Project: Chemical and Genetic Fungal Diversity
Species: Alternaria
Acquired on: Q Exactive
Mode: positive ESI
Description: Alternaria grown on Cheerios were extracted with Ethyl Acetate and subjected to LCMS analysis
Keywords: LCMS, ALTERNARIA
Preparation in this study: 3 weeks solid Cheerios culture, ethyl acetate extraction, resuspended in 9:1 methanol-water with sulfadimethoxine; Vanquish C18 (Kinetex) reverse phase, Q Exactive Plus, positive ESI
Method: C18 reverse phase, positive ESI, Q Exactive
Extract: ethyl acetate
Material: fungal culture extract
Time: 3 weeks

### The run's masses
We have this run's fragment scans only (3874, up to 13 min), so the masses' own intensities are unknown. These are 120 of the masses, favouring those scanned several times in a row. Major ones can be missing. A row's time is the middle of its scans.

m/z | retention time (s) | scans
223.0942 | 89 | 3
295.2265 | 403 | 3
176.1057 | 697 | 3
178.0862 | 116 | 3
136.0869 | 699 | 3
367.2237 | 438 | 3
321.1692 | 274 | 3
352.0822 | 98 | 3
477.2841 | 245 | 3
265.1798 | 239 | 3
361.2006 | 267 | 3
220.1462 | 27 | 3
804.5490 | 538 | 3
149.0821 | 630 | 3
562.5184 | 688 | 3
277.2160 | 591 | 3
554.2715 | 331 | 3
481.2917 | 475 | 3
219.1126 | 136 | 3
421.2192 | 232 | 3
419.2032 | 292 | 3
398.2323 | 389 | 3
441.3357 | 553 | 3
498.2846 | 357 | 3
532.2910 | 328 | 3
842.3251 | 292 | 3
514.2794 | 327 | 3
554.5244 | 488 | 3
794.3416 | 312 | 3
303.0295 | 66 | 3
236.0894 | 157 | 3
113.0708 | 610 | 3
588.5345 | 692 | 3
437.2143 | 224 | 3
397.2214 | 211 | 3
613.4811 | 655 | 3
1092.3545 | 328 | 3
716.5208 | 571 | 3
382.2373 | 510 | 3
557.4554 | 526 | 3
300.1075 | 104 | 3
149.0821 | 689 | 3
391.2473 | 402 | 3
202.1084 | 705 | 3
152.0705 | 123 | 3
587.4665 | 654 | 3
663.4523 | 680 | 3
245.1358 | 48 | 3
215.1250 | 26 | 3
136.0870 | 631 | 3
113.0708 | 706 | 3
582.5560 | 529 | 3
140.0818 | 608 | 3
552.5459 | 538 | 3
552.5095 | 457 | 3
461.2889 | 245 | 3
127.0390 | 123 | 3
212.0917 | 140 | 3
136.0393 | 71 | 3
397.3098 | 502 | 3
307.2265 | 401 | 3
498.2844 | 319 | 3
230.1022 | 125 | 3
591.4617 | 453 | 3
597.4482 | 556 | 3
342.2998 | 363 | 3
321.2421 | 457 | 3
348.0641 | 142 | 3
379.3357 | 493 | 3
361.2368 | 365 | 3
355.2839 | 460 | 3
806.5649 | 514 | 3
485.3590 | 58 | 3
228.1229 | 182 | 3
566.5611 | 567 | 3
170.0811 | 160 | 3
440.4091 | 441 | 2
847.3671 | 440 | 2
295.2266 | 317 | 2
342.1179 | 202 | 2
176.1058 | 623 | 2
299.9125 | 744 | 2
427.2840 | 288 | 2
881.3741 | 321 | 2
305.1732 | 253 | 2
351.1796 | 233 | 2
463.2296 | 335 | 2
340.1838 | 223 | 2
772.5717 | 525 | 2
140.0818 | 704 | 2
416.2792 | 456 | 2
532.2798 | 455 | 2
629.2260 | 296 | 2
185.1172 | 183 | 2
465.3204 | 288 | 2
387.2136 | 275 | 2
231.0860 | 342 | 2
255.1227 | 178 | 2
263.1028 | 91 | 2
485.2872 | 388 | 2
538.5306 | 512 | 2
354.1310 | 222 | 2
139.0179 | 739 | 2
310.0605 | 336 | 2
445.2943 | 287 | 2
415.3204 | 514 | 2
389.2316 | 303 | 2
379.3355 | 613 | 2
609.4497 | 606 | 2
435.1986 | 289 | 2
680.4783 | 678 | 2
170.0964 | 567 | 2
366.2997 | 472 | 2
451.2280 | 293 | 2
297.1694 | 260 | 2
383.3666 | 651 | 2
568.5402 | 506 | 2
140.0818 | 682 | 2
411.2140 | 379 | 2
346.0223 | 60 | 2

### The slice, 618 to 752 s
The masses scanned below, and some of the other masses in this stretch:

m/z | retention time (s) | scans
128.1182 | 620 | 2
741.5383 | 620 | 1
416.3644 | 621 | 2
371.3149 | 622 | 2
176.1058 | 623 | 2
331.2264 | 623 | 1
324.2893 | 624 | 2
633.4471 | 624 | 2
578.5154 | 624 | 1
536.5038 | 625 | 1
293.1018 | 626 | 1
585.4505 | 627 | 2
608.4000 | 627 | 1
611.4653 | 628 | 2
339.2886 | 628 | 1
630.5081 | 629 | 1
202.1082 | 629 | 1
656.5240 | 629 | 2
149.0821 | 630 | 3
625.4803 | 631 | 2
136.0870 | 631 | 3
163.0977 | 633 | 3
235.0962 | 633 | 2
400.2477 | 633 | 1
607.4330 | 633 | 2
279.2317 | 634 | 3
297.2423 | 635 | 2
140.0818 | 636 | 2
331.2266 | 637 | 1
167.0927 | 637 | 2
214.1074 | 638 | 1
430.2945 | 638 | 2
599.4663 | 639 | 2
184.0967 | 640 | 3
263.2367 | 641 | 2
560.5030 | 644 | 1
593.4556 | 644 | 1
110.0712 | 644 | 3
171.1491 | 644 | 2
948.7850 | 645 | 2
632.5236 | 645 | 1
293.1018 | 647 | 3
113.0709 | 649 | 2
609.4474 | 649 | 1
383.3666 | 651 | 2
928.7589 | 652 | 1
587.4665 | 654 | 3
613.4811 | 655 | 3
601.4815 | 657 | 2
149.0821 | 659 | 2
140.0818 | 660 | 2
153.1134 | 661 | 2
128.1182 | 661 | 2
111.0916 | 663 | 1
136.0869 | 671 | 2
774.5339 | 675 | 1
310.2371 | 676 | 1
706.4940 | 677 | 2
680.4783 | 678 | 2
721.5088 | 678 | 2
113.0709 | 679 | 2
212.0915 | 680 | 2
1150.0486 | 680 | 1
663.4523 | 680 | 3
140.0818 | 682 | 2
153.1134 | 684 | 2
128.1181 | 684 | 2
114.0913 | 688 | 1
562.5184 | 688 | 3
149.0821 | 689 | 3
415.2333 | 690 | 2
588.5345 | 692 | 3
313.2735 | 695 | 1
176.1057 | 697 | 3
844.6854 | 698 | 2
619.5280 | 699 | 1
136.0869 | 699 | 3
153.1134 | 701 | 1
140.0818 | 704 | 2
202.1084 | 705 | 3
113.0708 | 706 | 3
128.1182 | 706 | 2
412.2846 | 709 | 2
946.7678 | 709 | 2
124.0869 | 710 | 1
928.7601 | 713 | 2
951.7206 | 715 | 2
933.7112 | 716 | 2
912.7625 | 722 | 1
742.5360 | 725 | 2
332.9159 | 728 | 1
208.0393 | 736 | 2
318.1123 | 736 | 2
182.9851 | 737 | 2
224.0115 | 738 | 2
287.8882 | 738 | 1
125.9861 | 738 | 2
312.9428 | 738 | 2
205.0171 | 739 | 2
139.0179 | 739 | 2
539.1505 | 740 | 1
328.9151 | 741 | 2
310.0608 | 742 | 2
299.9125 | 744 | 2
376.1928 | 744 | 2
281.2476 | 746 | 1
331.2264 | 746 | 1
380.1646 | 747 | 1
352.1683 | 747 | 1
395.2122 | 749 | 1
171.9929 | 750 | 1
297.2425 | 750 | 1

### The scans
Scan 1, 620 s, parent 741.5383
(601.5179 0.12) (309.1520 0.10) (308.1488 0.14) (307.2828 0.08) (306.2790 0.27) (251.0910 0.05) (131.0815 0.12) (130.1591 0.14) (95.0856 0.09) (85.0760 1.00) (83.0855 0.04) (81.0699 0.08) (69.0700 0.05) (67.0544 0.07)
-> Small ions: 131.0815 C5H11N2O2+, 130.1591 C8H20N+, 95.0856 C7H11+, 85.0760 C4H9N2+, 81.0699 C6H9+, 67.0544 C5H7+. No confident formula. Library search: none.

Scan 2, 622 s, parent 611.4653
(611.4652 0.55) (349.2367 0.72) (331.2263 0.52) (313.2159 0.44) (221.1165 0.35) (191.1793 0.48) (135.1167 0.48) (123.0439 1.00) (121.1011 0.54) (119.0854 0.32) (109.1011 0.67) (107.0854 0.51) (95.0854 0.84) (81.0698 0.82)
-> Tentative composition C39H63O5+. This ion alone may not settle the call.
Peaks:
  m/z 81.0698 C6H9+
  m/z 95.0854 C7H11+
  m/z 107.0854 C8H11+
  m/z 109.1011 C8H13+
  m/z 119.0854 C9H11+
  m/z 123.0439 C7H7O2+
  m/z 135.1167 C10H15+
  m/z 191.1793 C14H23+
  m/z 221.1165 C13H17O3+
  m/z 313.2159 C21H29O2+
  m/z 331.2263 C21H31O3+
  m/z 349.2367 C21H33O4+
  m/z 611.4652 precursor

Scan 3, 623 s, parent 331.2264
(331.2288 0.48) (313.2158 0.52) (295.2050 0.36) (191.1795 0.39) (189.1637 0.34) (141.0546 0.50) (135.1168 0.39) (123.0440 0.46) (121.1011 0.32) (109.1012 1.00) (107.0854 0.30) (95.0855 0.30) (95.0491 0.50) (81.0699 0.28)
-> Ion formula C21H31O3+; adduct and structure open. Likely class: Prenol lipids.
Peaks:
  m/z 81.0699 C6H9+
  m/z 95.0491 C6H7O+
  m/z 95.0855 C7H11+
  m/z 107.0854 C8H11+
  m/z 109.1012 C8H13+
  m/z 123.0440 C7H7O2+
  m/z 135.1168 C10H15+ (C11H16O3 lost)
  m/z 141.0546 C7H9O3+ (C14H22 lost)
  m/z 189.1637 C14H21+ (C7H10O3 lost)
  m/z 191.1795 C14H23+ (C7H8O3 lost)
  m/z 295.2050 C21H27O+ (2 H2O lost)
  m/z 313.2158 C21H29O2+ (H2O lost)
  m/z 331.2288 precursor

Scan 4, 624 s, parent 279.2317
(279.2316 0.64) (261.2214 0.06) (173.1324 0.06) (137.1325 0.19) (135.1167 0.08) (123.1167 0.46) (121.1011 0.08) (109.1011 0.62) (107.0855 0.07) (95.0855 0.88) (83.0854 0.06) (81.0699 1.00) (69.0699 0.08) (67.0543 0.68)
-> Ion formula C18H31O2+; adduct and structure open. Likely class: Fatty Acyls.
Peaks:
  m/z 67.0543 C5H7+
  m/z 69.0699 C5H9+
  m/z 81.0699 C6H9+ (C12H22O2 lost)
  m/z 83.0854 C6H11+ (C12H20O2 lost)
  m/z 95.0855 C7H11+ (C11H20O2 lost)
  m/z 107.0855 C8H11+ (C10H20O2 lost)
  m/z 109.1011 C8H13+ (C10H18O2 lost)
  m/z 123.1167 C9H15+ (C9H16O2 lost)
  m/z 135.1167 C10H15+ (C8H16O2 lost)
  m/z 137.1325 C10H17+ (C8H14O2 lost)
  m/z 261.2214 C18H29O+ (H2O lost)
  m/z 279.2316 precursor

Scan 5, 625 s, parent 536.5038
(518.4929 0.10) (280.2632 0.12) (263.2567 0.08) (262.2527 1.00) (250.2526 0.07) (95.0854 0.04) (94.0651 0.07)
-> Ion C34H66NO3+, likely [M+H]+ of C34H65NO3; structure open.
Peaks:
  m/z 94.0651 C6H8N+
  m/z 95.0854 C7H11+
  m/z 250.2526 C17H32N+
  m/z 262.2527 C18H32N+
  m/z 280.2632 C18H34NO+
  m/z 518.4929 C34H64NO2+ (H2O lost)

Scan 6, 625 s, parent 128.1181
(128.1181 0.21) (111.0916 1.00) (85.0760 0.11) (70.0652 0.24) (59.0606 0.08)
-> Ion formula C6H14N3+; adduct and structure open.
Peaks:
  m/z 59.0606 C2H7N2+ (C4H7N lost)
  m/z 70.0652 C4H8N+ (C2H6N2 lost)
  m/z 85.0760 C4H9N2+ (C2H5N lost)
  m/z 111.0916 C6H11N2+ (NH3 lost)
  m/z 128.1181 precursor
Structure candidates for C6H13N3 [M+H]+, most likely first:
  2-(2-methyl-4,5-dihydroimidazol-1-yl)ethanamine, CC1=NCCN1CCN: 0.10
  other: 0.90

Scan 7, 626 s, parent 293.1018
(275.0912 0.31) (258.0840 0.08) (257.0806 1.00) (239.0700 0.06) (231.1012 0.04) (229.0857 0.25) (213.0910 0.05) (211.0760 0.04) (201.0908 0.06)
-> [M+H]+ of Altenuene (C15H16O6); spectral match. COc1cc(O)c2c(c1)C1=CC(O)C(O)CC1(C)OC2=O A positional isomer or stereoisomer could give the same spectrum. Compound class: Organoheterocyclic compounds > Benzopyrans.
Peaks:
  m/z 201.0908 C13H13O2+ (C2H4O4 lost)
  m/z 211.0760 C14H11O2+
  m/z 213.0910 C14H13O2+ (CH4O4 lost)
  m/z 229.0857 C14H13O3+ (CH2O2 + H2O lost)
  m/z 231.1012 C14H15O3+ (CH2O3 lost)
  m/z 239.0700 C15H11O3+ (3 H2O lost)
  m/z 257.0806 C15H13O4+ (2 H2O lost)
  m/z 275.0912 C15H15O5+ (H2O lost)

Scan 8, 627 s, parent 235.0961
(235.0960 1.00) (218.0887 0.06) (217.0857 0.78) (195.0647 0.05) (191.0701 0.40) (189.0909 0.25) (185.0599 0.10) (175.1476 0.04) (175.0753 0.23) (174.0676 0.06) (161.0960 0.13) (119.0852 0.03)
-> Ion C13H15O4+, likely [M+H]+ of C13H14O4; structure open.
Peaks:
  m/z 119.0852 C9H11+ (C4H4O4 lost)
  m/z 161.0960 C11H13O+ (C2H2O3 lost)
  m/z 175.0753 C11H11O2+ (C2H4O2 lost)
  m/z 185.0599 C12H9O2+
  m/z 189.0909 C12H13O2+ (CH2O2 lost)
  m/z 191.0701 C11H11O3+ (C2H4O lost)
  m/z 195.0647 C10H11O4+ (C3H4 lost)
  m/z 217.0857 C13H13O3+ (H2O lost)
  m/z 235.0960 precursor

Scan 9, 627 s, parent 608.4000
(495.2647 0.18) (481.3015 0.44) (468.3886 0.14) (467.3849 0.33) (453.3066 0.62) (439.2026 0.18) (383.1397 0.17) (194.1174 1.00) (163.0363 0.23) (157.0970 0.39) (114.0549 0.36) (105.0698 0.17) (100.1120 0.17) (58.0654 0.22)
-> Ion C31H54N5O7+, likely [M+H]+ of C31H53N5O7; structure open. Likely class: Peptidomimetics.
Peaks:
  m/z 58.0654 C3H8N+
  m/z 100.1120 C6H14N+
  m/z 105.0698 C8H9+
  m/z 114.0549 C5H8NO2+
  m/z 157.0970 C7H13N2O2+
  m/z 194.1174 C11H16NO2+
  m/z 453.3066 C23H41N4O5+ (C8H13NO2 lost)
  m/z 467.3849 C27H51N2O4+ (C4H3N3O3 lost)
  m/z 481.3015 C24H41N4O6+ (C7H13NO lost)
Structure candidates for C31H53N5O7 [M+H]+, most likely first:
  CCC(C)C1NC(=O)C2CCCN2C(=O)C(C(C)CC)OC(=O)CCNC(=O)C(C)N(C)C(=O)C(C(C)CC)N(C)C1=O: 0.06
  CCC(C)C1N=C(O)C2CCCN2C(=O)C(CC(C)C)OC(=O)CCN=C(O)C(C)N(C)C(=O)C(C(C)CC)N(C)C1=O: 0.06
  other: 0.88

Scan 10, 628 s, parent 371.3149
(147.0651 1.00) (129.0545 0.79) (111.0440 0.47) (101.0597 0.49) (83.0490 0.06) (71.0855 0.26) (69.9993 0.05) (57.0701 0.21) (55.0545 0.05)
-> Level 2: Di(2-ethylhexyl) adipate | C22H42O4 | [M+H]+ | CCCCC(CC)COC(=O)CCCCC(=O)OCC(CC)CCCC. (Lipids and lipid-like molecules > Fatty Acyls).
Peaks:
  m/z 55.0545 C4H7+
  m/z 57.0701 C4H9+ from *CCCC
  m/z 71.0855 C5H11+
  m/z 101.0597 C5H9O2+
  m/z 111.0440 C6H7O2+
  m/z 129.0545 C6H9O3+
  m/z 147.0651 C6H11O4+

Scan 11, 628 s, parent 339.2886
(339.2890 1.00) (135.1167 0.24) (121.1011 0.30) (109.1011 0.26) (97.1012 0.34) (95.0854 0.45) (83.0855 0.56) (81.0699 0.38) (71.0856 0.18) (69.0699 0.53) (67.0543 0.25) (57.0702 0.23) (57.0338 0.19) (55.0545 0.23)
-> Ion formula C21H39O3+; adduct and structure open. Likely class: Glycerolipids.
Peaks:
  m/z 55.0545 C4H7+
  m/z 57.0338 C3H5O+
  m/z 57.0702 C4H9+
  m/z 67.0543 C5H7+
  m/z 69.0699 C5H9+
  m/z 71.0856 C5H11+
  m/z 81.0699 C6H9+
  m/z 83.0855 C6H11+
  m/z 95.0854 C7H11+
  m/z 97.1012 C7H13+
  m/z 109.1011 C8H13+
  m/z 135.1167 C10H15+
  m/z 339.2890 precursor

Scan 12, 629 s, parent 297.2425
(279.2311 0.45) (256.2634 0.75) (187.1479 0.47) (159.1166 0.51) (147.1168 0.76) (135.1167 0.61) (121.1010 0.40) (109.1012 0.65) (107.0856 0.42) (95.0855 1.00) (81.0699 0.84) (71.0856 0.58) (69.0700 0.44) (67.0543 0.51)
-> Ion formula C18H33O3+; adduct and structure open.
Peaks:
  m/z 67.0543 C5H7+
  m/z 69.0700 C5H9+
  m/z 71.0856 C5H11+
  m/z 81.0699 C6H9+
  m/z 95.0855 C7H11+
  m/z 107.0856 C8H11+ (C10H22O3 lost)
  m/z 109.1012 C8H13+ (C10H20O3 lost)
  m/z 135.1167 C10H15+ (C8H18O3 lost)
  m/z 147.1168 C11H15+
  m/z 159.1166 C12H15+
  m/z 279.2311 C18H31O2+ (H2O lost)

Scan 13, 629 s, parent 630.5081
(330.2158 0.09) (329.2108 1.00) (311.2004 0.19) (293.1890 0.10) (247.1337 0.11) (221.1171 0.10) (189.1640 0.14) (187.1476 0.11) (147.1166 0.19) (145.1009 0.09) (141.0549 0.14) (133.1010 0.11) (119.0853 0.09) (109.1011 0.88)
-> Ion C39H68NO5+, likely [M+NH4]+ of C39H64O5; structure open.
Peaks:
  m/z 109.1011 C8H13+
  m/z 119.0853 C9H11+
  m/z 141.0549 C7H9O3+
  m/z 145.1009 C11H13+
  m/z 147.1166 C11H15+
  m/z 187.1476 C14H19+
  m/z 189.1640 C14H21+
  m/z 221.1171 C13H17O3+
  m/z 247.1337 C15H19O3+
  m/z 293.1890 C21H25O+
  m/z 311.2004 C21H27O2+
  m/z 329.2108 C21H29O3+

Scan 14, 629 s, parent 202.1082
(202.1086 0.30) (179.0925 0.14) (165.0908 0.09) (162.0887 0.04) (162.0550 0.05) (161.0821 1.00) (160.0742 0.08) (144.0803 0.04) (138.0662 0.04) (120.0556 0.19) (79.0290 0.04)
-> Ion formula C10H12N5+; adduct and structure open.
Peaks:
  m/z 79.0290 C4H3N2+ (C6H9N3 lost)
  m/z 120.0556 C6H6N3+ (C4H6N2 lost)
  m/z 161.0821 C8H9N4+ (C2H3N lost)
  m/z 202.1086 precursor

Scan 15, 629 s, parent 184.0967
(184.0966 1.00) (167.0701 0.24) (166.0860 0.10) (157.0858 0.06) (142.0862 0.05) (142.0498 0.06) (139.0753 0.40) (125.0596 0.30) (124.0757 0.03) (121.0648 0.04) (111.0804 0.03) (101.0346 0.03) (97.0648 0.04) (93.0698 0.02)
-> Ion C9H14NO3+, likely [M+H]+ of C9H13NO3; structure open.
Peaks:
  m/z 93.0698 C7H9+ (C2H5NO3 lost)
  m/z 97.0648 C6H9O+ (C3H5NO2 lost)
  m/z 111.0804 C7H11O+ (C2H3NO2 lost)
  m/z 121.0648 C8H9O+ (CH5NO2 lost)
  m/z 124.0757 C7H10NO+ (C2H4O2 lost)
  m/z 125.0596 C7H9O2+ (C2H5NO lost)
  m/z 139.0753 C8H11O2+ (CH3NO lost)
  m/z 142.0498 C6H8NO3+ (C3H6 lost)
  m/z 142.0862 C7H12NO2+ (C2H2O lost)
  m/z 157.0858 C8H13O3+ (HCN lost)
  m/z 166.0860 C9H12NO2+ (H2O lost)
  m/z 167.0701 C9H11O3+ (NH3 lost)
  m/z 184.0966 precursor
Structure candidates for C9H13NO3 [M+H]+, most likely first:
  3-Aipta, CC(=O)C1=C(O)C(C(C)C)NC1=O: 0.15
  other: 0.85

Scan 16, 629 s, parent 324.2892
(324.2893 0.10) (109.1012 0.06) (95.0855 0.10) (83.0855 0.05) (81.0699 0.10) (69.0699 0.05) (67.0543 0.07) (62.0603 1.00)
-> [M+H]+ of NAE 18:2, C20H37NO2.
Peaks:
  m/z 62.0603 C2H8NO+
  m/z 67.0543 C5H7+
  m/z 69.0699 C5H9+
  m/z 81.0699 C6H9+
  m/z 83.0855 C6H11+
  m/z 95.0855 C7H11+
  m/z 109.1012 C8H13+
  m/z 324.2893 precursor

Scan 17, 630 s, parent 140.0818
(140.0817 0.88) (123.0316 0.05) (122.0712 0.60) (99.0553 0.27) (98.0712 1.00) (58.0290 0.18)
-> Ion formula C6H10N3O+; adduct and structure open. Likely class: Organonitrogen compounds.
Peaks:
  m/z 58.0290 C2H4NO+ (C4H6N2 lost)
  m/z 98.0712 C4H8N3+ (C2H2O lost)
  m/z 99.0553 C4H7N2O+ (C2H3N lost)
  m/z 122.0712 C6H8N3+ (H2O lost)
  m/z 140.0817 precursor

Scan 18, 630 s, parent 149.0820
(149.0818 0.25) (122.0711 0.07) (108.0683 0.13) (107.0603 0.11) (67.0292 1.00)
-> Ion formula C7H9N4+; adduct and structure open.
Peaks:
  m/z 67.0292 C3H3N2+ (C4H6N2 lost)
  m/z 107.0603 C6H7N2+ (CH2N2 lost)
  m/z 108.0683 C6H8N2+•
  m/z 122.0711 C6H8N3+ (HCN lost)
  m/z 149.0818 precursor

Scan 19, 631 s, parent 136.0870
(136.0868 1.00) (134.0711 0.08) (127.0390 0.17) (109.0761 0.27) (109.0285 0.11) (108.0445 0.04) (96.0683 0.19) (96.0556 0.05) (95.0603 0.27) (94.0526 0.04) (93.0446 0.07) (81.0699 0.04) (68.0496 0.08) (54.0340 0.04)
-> Ion formula C7H10N3+; adduct and structure open.
Peaks:
  m/z 54.0340 C3H4N+ (C4H6N2 lost)
  m/z 68.0496 C4H6N+ (C3H4N2 lost)
  m/z 81.0699 C6H9+ (CHN3 lost)
  m/z 93.0446 C5H5N2+ (C2H5N lost)
  m/z 94.0526 C5H6N2+•
  m/z 95.0603 C5H7N2+ (C2H3N lost)
  m/z 96.0556 C4H6N3+ (C3H4 lost)
  m/z 109.0761 C6H9N2+ (HCN lost)
  m/z 136.0868 precursor

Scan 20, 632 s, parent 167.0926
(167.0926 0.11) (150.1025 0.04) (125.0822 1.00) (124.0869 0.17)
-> Ion C7H11N4O+, likely [M+H]+ of C7H10N4O; structure open. Likely class: Organonitrogen compounds.
Peaks:
  m/z 124.0869 C6H10N3+ (HNCO lost)
  m/z 125.0822 C5H9N4+ (C2H2O lost)
  m/z 167.0926 precursor
Structure candidates for C7H10N4O [M+H]+, most likely first:
  CC(=O)Nc1nc(C)nc(C)n1 (in silico): 0.06
  CC(=O)Nc1nnc(C)c(C)n1 (in silico): 0.05
  N-[6-(methylamino)pyrimidin-4-yl]acetamide, CNc1cc(NC(C)=O)ncn1: 0.04
  other: 0.85

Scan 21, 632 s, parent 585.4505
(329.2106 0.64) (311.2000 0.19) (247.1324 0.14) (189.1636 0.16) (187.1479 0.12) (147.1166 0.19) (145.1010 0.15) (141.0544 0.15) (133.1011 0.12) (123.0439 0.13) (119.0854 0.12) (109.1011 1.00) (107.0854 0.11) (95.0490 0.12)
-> Tentative composition C37H61O5+.
Peaks:
  m/z 95.0490 C6H7O+
  m/z 107.0854 C8H11+
  m/z 109.1011 C8H13+
  m/z 119.0854 C9H11+
  m/z 123.0439 C7H7O2+
  m/z 141.0544 C7H9O3+
  m/z 145.1010 C11H13+
  m/z 147.1166 C11H15+
  m/z 187.1479 C14H19+
  m/z 189.1636 C14H21+
  m/z 247.1324 C15H19O3+
  m/z 311.2000 C21H27O2+
  m/z 329.2106 C21H29O3+

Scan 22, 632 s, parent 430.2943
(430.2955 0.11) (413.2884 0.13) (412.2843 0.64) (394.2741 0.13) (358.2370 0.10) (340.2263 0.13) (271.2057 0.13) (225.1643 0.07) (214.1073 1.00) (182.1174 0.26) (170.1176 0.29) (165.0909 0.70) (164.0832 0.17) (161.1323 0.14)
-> C26H39NO4, [M+H]+: C1(C)OC1(C)C1C=CC2CC(C)CC(C)C2C1C(=O)c1c(O)c(C(C)CC)n(C)c1O or an isomer (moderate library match).
Peaks:
  m/z 161.1323 C12H17+
  m/z 170.1176 C9H16NO2+
  m/z 182.1174 C10H16NO2+
  m/z 214.1073 C10H16NO4+
  m/z 225.1643 C17H21+
  m/z 340.2263 C22H30NO2+ (C4H10O2 lost)
  m/z 358.2370 C22H32NO3+ (C4H8O lost)
  m/z 394.2741 C26H36NO2+ (2 H2O lost)
  m/z 412.2843 C26H38NO3+ (H2O lost)
  m/z 430.2955 precursor

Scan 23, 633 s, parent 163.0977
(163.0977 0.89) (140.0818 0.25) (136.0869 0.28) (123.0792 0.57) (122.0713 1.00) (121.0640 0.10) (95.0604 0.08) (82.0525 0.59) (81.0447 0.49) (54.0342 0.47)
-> Ion formula C8H11N4+; adduct and structure open.
Peaks:
  m/z 54.0342 C3H4N+ (C5H7N3 lost)
  m/z 81.0447 C4H5N2+ (C4H6N2 lost)
  m/z 95.0604 C5H7N2+ (C3H4N2 lost)
  m/z 122.0713 C6H8N3+ (C2H3N lost)
  m/z 123.0792 C6H9N3+•
  m/z 136.0869 C7H10N3+ (HCN lost)
  m/z 163.0977 precursor

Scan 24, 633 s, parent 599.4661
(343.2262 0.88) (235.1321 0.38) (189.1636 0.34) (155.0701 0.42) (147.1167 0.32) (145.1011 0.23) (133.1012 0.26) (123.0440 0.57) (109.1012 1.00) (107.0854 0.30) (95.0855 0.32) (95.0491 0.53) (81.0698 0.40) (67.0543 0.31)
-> Tentative composition C38H63O5+.
Peaks:
  m/z 67.0543 C5H7+
  m/z 81.0698 C6H9+
  m/z 95.0491 C6H7O+
  m/z 95.0855 C7H11+
  m/z 107.0854 C8H11+
  m/z 109.1012 C8H13+
  m/z 123.0440 C7H7O2+
  m/z 145.1011 C11H13+
  m/z 147.1167 C11H15+
  m/z 155.0701 C8H11O3+
  m/z 189.1636 C14H21+
  m/z 235.1321 C14H19O3+
  m/z 343.2262 C22H31O3+

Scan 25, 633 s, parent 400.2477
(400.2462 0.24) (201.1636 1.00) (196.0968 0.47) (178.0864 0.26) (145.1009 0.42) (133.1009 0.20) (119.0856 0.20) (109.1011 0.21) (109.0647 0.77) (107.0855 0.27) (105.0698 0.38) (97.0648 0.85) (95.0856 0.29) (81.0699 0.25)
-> Formula C24H33NO4, ion [M+H]+. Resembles Altersetin (CC=CC=CC1C=CC2CC(C)CCC2C1(C)C(O)=C1C(=O)C(C(C)O)N=C1O) but not peak for peak; possibly an isomer. Alternative with the same formula: CC=CC=CC1C=CC2CC(C)CCC2C1(C)C(=O)c1c(O)[nH]c(C(C)O)c1O. Compound class: Organoheterocyclic compounds / Pyrrolines.
Peaks:
  m/z 81.0699 C6H9+
  m/z 95.0856 C7H11+
  m/z 105.0698 C8H9+
  m/z 107.0855 C8H11+
  m/z 109.1011 C8H13+
  m/z 119.0856 C9H11+
  m/z 145.1009 C11H13+
  m/z 178.0864 C10H12NO2+
  m/z 196.0968 C10H14NO3+
  m/z 201.1636 C15H21+ (C9H13NO4 lost)
  m/z 400.2462 precursor

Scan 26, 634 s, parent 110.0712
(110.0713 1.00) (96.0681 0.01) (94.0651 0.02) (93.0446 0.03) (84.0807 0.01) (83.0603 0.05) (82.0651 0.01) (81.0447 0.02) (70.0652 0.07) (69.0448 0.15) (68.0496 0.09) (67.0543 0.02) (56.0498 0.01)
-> Ion formula C5H8N3+; adduct and structure open.
Peaks:
  m/z 56.0498 C3H6N+ (C2H2N2 lost)
  m/z 68.0496 C4H6N+ (CH2N2 lost)
  m/z 69.0448 C3H5N2+ (C2H3N lost)
  m/z 70.0652 C4H8N+ (CN2 lost)
  m/z 81.0447 C4H5N2+ (CH3N lost)
  m/z 83.0603 C4H7N2+ (HCN lost)
  m/z 93.0446 C5H5N2+ (NH3 lost)
  m/z 110.0713 precursor

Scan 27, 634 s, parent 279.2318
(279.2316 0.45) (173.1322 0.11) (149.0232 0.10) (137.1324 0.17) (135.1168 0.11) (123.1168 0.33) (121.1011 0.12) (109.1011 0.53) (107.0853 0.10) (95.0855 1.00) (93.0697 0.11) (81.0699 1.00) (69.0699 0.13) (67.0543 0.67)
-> Ion formula C18H31O2+; adduct and structure open. Likely class: Fatty Acyls.
Peaks:
  m/z 67.0543 C5H7+
  m/z 69.0699 C5H9+
  m/z 81.0699 C6H9+ (C12H22O2 lost)
  m/z 93.0697 C7H9+ (C11H22O2 lost)
  m/z 95.0855 C7H11+ (C11H20O2 lost)
  m/z 107.0853 C8H11+ (C10H20O2 lost)
  m/z 109.1011 C8H13+ (C10H18O2 lost)
  m/z 123.1168 C9H15+ (C9H16O2 lost)
  m/z 135.1168 C10H15+ (C8H16O2 lost)
  m/z 137.1324 C10H17+ (C8H14O2 lost)
  m/z 279.2316 precursor

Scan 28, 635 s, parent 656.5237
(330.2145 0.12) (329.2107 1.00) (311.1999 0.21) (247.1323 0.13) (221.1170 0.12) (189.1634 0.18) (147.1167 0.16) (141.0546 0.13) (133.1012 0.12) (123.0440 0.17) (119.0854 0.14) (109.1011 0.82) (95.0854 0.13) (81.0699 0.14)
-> Ion C41H70NO5+; neutral C41H66O5, RDBE 9; structure open.
Peaks:
  m/z 81.0699 C6H9+
  m/z 95.0854 C7H11+
  m/z 109.1011 C8H13+
  m/z 119.0854 C9H11+
  m/z 123.0440 C7H7O2+
  m/z 141.0546 C7H9O3+
  m/z 147.1167 C11H15+
  m/z 189.1634 C14H21+
  m/z 221.1170 C13H17O3+
  m/z 247.1323 C15H19O3+
  m/z 311.1999 C21H27O2+
  m/z 329.2107 C21H29O3+

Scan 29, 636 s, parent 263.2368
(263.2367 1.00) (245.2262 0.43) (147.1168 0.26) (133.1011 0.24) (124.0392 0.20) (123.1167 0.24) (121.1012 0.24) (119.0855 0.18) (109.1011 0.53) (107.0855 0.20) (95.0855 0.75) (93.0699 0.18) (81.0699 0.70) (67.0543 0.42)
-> Ion formula C18H31O+; adduct and structure open. Likely class: Fatty Acyls.
Peaks:
  m/z 67.0543 C5H7+ (C13H24O lost)
  m/z 81.0699 C6H9+ (C12H22O lost)
  m/z 93.0699 C7H9+ (C11H22O lost)
  m/z 95.0855 C7H11+ (C11H20O lost)
  m/z 107.0855 C8H11+ (C10H20O lost)
  m/z 109.1011 C8H13+ (C10H18O lost)
  m/z 119.0855 C9H11+ (C9H20O lost)
  m/z 123.1167 C9H15+ (C9H16O lost)
  m/z 147.1168 C11H15+ (C7H16O lost)
  m/z 245.2262 C18H29+ (H2O lost)
  m/z 263.2367 precursor

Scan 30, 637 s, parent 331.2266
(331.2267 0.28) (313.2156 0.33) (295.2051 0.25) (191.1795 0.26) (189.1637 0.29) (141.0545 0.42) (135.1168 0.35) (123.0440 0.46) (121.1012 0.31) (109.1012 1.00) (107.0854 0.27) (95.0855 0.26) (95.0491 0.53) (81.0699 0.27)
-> Ion formula C21H31O3+; adduct and structure open. Likely class: Prenol lipids.
Peaks:
  m/z 81.0699 C6H9+
  m/z 95.0491 C6H7O+
  m/z 95.0855 C7H11+
  m/z 107.0854 C8H11+
  m/z 109.1012 C8H13+
  m/z 123.0440 C7H7O2+
  m/z 135.1168 C10H15+ (C11H16O3 lost)
  m/z 141.0545 C7H9O3+ (C14H22 lost)
  m/z 189.1637 C14H21+ (C7H10O3 lost)
  m/z 191.1795 C14H23+ (C7H8O3 lost)
  m/z 295.2051 C21H27O+ (2 H2O lost)
  m/z 313.2156 C21H29O2+ (H2O lost)
  m/z 331.2267 precursor

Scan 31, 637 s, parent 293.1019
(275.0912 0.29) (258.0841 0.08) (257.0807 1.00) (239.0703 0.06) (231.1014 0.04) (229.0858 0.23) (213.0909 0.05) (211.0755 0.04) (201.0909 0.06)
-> C15H16O6, seen as [M+H]+. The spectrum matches Altenuene, COc1cc(O)c2c(c1)C1=CC(O)C(O)CC1(C)OC2=O (MSI level 2). Class: Organoheterocyclic compounds / Benzopyrans.
Peaks:
  m/z 201.0909 C13H13O2+ (C2H4O4 lost)
  m/z 211.0755 C14H11O2+
  m/z 213.0909 C14H13O2+ (CH4O4 lost)
  m/z 229.0858 C14H13O3+ (CH2O2 + H2O lost)
  m/z 231.1014 C14H15O3+ (CH2O3 lost)
  m/z 239.0703 C15H11O3+ (3 H2O lost)
  m/z 257.0807 C15H13O4+ (2 H2O lost)
  m/z 275.0912 C15H15O5+ (H2O lost)

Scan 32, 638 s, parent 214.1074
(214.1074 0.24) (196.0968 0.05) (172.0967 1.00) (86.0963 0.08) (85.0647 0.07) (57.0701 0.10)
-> Ion formula C10H16NO4+; adduct and structure open.
Peaks:
  m/z 57.0701 C4H9+ (C6H7NO4 lost)
  m/z 85.0647 C5H9O+ (C5H7NO3 lost)
  m/z 86.0963 C5H12N+ (C5H4O4 lost)
  m/z 172.0967 C8H14NO3+ (C2H2O lost)
  m/z 196.0968 C10H14NO3+ (H2O lost)
  m/z 214.1074 precursor

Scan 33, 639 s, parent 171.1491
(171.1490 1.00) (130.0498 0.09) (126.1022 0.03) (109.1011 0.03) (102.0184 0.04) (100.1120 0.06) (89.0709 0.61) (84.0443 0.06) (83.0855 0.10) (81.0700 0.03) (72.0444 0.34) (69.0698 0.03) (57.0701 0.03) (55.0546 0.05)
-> Ion C9H19N2O+, likely [M+H]+ of C9H18N2O; structure open.
Peaks:
  m/z 55.0546 C4H7+ (C5H12N2O lost)
  m/z 57.0701 C4H9+ (C5H10N2O lost)
  m/z 69.0698 C5H9+ (C4H10N2O lost)
  m/z 72.0444 C3H6NO+ (C6H13N lost)
  m/z 81.0700 C6H9+ (C3H10N2O lost)
  m/z 83.0855 C6H11+ (C3H8N2O lost)
  m/z 84.0443 C4H6NO+ (C5H13N lost)
  m/z 89.0709 C3H9N2O+ (C6H10 lost)
  m/z 100.1120 C6H14N+ (C3H5NO lost)
  m/z 109.1011 C8H13+ (CH6N2O lost)
  m/z 171.1490 precursor
Structure candidates for C9H18N2O [M+H]+, most likely first:
  3-Cyclohexyl-1,1-dimethylurea, CN(C)C(=O)NC1CCCCC1: 0.14
  other: 0.86

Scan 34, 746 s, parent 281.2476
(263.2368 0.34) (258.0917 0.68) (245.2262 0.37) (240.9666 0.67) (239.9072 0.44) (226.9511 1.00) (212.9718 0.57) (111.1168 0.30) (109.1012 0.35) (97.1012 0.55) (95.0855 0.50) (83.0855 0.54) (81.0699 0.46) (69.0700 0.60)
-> Ion formula C18H33O2+; adduct and structure open.
Peaks:
  m/z 69.0700 C5H9+
  m/z 81.0699 C6H9+
  m/z 83.0855 C6H11+ (C12H22O2 lost)
  m/z 95.0855 C7H11+ (C11H22O2 lost)
  m/z 97.1012 C7H13+ (C11H20O2 lost)
  m/z 109.1012 C8H13+ (C10H20O2 lost)
  m/z 111.1168 C8H15+ (C10H18O2 lost)
  m/z 245.2262 C18H29+ (2 H2O lost)
  m/z 263.2368 C18H31O+ (H2O lost)

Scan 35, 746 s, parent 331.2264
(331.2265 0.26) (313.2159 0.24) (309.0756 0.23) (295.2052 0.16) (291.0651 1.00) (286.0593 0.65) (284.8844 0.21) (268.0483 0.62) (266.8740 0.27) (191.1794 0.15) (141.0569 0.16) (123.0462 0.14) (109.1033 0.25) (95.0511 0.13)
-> Ion C21H31O3+, likely [M+H]+ of C21H30O3; structure open. Some main peaks are unassigned, so the spectrum may be mixed.

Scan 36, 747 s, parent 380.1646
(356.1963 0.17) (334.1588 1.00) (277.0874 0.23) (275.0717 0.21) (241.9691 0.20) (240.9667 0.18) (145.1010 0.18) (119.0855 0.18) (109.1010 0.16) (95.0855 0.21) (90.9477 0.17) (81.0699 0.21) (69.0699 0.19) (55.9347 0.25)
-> Precursor loses CH2O2 to 334.1588. Small ions: 145.1010 C11H13+, 119.0855 C9H11+, 109.1010 C8H13+, 95.0855 C7H11+, 81.0699 C6H9+, 69.0699 C5H9+. No confident formula. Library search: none.

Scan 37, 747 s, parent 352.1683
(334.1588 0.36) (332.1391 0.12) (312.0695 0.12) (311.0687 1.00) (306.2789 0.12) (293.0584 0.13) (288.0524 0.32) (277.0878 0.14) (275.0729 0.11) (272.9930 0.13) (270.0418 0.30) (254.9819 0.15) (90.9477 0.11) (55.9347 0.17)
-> Reads as iron adduct ion (FeC18H32O3+).

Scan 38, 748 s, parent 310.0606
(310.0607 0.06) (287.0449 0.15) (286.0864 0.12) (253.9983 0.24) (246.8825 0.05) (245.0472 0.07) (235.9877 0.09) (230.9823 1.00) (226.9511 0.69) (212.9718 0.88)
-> Reads as inorganic or metal-containing ion.

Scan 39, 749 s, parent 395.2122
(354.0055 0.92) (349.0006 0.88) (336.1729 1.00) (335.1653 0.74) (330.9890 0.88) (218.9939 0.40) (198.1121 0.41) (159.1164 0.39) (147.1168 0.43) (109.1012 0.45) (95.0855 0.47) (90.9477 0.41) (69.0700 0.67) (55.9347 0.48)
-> Small ions: 159.1164 C12H15+, 147.1168 C11H15+, 109.1012 C8H13+, 95.0855 C7H11+, 69.0700 C5H9+. No confident formula. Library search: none.

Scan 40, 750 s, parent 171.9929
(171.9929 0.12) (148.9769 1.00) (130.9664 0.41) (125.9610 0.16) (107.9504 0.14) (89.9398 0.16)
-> Reads as inorganic or metal-containing ion.

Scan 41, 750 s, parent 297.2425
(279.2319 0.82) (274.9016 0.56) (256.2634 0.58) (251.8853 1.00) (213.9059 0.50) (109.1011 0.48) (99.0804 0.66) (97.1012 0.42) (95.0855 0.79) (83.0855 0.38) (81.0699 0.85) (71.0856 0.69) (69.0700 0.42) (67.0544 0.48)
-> Ion formula C18H33O3+; adduct and structure open.
Peaks:
  m/z 67.0544 C5H7+
  m/z 69.0700 C5H9+
  m/z 71.0856 C5H11+
  m/z 81.0699 C6H9+
  m/z 83.0855 C6H11+
  m/z 95.0855 C7H11+
  m/z 97.1012 C7H13+
  m/z 99.0804 C6H11O+ (C12H22O2 lost)
  m/z 109.1011 C8H13+ (C10H20O3 lost)
  m/z 279.2319 C18H31O2+ (H2O lost)

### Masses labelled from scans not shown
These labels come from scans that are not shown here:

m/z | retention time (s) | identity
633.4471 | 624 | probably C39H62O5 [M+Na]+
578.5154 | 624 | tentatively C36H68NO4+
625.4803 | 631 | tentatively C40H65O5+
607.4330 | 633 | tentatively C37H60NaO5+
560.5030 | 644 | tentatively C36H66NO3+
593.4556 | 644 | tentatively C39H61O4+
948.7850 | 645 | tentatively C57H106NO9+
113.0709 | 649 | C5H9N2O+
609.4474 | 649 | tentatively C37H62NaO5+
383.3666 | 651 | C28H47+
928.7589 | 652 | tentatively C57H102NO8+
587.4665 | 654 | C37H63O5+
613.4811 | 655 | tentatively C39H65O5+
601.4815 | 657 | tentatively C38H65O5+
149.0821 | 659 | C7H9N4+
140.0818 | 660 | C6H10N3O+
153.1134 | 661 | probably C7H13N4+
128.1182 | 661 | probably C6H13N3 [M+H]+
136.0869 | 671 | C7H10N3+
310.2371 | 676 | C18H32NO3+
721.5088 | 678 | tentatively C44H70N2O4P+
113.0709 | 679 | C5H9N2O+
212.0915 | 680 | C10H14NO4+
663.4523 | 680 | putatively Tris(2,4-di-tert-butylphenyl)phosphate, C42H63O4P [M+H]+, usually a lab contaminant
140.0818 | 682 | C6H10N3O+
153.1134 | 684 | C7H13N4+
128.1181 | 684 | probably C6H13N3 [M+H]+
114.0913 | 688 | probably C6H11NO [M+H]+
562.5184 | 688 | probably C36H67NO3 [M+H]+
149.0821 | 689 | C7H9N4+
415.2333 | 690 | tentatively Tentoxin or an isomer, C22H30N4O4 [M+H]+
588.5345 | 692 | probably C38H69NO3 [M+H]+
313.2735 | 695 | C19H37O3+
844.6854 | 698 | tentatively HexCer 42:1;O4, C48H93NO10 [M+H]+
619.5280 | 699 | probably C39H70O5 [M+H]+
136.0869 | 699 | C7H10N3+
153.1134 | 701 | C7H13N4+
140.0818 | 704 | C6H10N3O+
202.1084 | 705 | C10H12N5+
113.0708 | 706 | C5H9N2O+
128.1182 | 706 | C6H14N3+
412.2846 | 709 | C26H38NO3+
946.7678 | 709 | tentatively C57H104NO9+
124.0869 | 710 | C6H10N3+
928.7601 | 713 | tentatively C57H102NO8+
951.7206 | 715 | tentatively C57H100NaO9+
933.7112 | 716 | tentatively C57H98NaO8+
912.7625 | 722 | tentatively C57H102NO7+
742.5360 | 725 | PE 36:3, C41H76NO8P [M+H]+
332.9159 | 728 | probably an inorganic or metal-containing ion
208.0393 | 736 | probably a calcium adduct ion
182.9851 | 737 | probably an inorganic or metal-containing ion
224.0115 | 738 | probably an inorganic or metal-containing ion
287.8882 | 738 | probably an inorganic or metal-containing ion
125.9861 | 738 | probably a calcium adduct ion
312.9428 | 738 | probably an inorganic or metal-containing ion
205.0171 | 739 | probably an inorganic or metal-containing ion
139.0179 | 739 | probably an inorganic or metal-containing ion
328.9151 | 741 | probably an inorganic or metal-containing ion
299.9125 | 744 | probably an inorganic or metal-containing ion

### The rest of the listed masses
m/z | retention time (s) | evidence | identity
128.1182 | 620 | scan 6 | C6H14N3+
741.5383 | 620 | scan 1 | unlabelled
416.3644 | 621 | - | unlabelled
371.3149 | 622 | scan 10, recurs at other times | putatively Di(2-ethylhexyl) adipate, C22H42O4 [M+H]+, usually a lab contaminant (perhaps background, or a peak's tail)
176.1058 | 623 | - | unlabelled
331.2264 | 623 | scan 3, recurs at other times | C21H31O3+ (perhaps background, or a peak's tail)
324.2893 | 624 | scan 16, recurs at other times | NAE 18:2, C20H37NO2 [M+H]+ (perhaps background, or a peak's tail)
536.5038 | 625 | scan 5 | probably C34H65NO3 [M+H]+
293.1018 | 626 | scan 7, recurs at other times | putatively Altenuene, C15H16O6 [M+H]+ (perhaps background, or a peak's tail)
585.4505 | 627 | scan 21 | tentatively C37H61O5+
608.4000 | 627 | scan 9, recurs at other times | probably C31H53N5O7 [M+H]+ (perhaps background, or a peak's tail)
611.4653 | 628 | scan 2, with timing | probably [M+H]+ of the molecule that gives 633.4471 (C39H62O5)
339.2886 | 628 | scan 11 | C21H39O3+
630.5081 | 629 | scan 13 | probably C39H64O5 [M+NH4]+
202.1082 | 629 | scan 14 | C10H12N5+
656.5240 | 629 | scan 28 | C41H70NO5+
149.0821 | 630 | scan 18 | C7H9N4+
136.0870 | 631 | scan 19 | C7H10N3+
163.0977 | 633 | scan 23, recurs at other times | C8H11N4+ (perhaps background, or a peak's tail)
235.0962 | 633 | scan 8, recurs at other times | probably C13H14O4 [M+H]+ (perhaps background, or a peak's tail)
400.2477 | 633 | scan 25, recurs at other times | tentatively Altersetin or an isomer, C24H33NO4 [M+H]+ (perhaps background, or a peak's tail)
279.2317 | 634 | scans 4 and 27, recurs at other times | C18H31O2+ (perhaps background, or a peak's tail)
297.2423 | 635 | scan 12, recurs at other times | C18H33O3+ (perhaps background, or a peak's tail)
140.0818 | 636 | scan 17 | C6H10N3O+
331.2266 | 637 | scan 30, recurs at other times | C21H31O3+ (perhaps background, or a peak's tail)
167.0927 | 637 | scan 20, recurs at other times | probably C7H10N4O [M+H]+ (perhaps background, or a peak's tail)
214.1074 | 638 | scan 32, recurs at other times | C10H16NO4+ (perhaps background, or a peak's tail)
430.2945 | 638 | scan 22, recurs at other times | tentatively CCC(C)c1c(O)c(C(=O)C2C3C(C)CC(C)CC3C=CC2C2(C)OC2C)c(O)n1C or an isomer, C26H39NO4 [M+H]+ (perhaps background, or a peak's tail)
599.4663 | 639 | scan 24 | tentatively C38H63O5+
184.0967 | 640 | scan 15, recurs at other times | probably C9H13NO3 [M+H]+ (perhaps background, or a peak's tail)
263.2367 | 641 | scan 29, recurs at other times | C18H31O+ (perhaps background, or a peak's tail)
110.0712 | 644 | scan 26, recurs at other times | C5H8N3+ (perhaps background, or a peak's tail)
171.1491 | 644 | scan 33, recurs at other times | probably C9H18N2O [M+H]+ (perhaps background, or a peak's tail)
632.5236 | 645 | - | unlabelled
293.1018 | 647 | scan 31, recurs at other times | putatively Altenuene, C15H16O6 [M+H]+ (perhaps background, or a peak's tail)
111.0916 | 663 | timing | probably [M+H-NH3]+ of the molecule that gives 128.1182 (C6H13N3)
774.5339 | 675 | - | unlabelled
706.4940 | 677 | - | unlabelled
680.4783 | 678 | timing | probably [M+NH4]+ of the molecule that gives 663.4523 (putatively Tris(2,4-di-tert-butylphenyl)phosphate), usually a lab contaminant
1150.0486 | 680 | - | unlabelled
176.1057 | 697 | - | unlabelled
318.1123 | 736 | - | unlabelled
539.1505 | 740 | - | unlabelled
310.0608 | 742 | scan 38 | probably an inorganic or metal-containing ion
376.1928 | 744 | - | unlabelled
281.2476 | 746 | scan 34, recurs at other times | C18H33O2+ (perhaps background, or a peak's tail)
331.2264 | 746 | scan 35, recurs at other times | probably C21H30O3 [M+H]+ (the spectrum may be mixed) (perhaps background, or a peak's tail)
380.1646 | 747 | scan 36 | unlabelled
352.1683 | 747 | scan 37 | probably an iron adduct ion
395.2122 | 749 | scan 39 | unlabelled
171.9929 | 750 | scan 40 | probably an inorganic or metal-containing ion
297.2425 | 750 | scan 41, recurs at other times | C18H33O3+ (perhaps background, or a peak's tail)

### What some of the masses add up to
- At 624 s, 2 masses probably come from one molecule, C39H62O5: 633.4471 [M+Na]+ and 611.4653 [M+H]+.
- At 661 s, 2 masses probably come from one molecule, C6H13N3: 128.1182 [M+H]+ and 111.0916 [M+H-NH3]+.
- At 680 s, 2 masses probably come from one molecule, putatively Tris(2,4-di-tert-butylphenyl)phosphate (C42H63O4P), usually a lab contaminant: 663.4523 [M+H]+ and 680.4783 [M+NH4]+.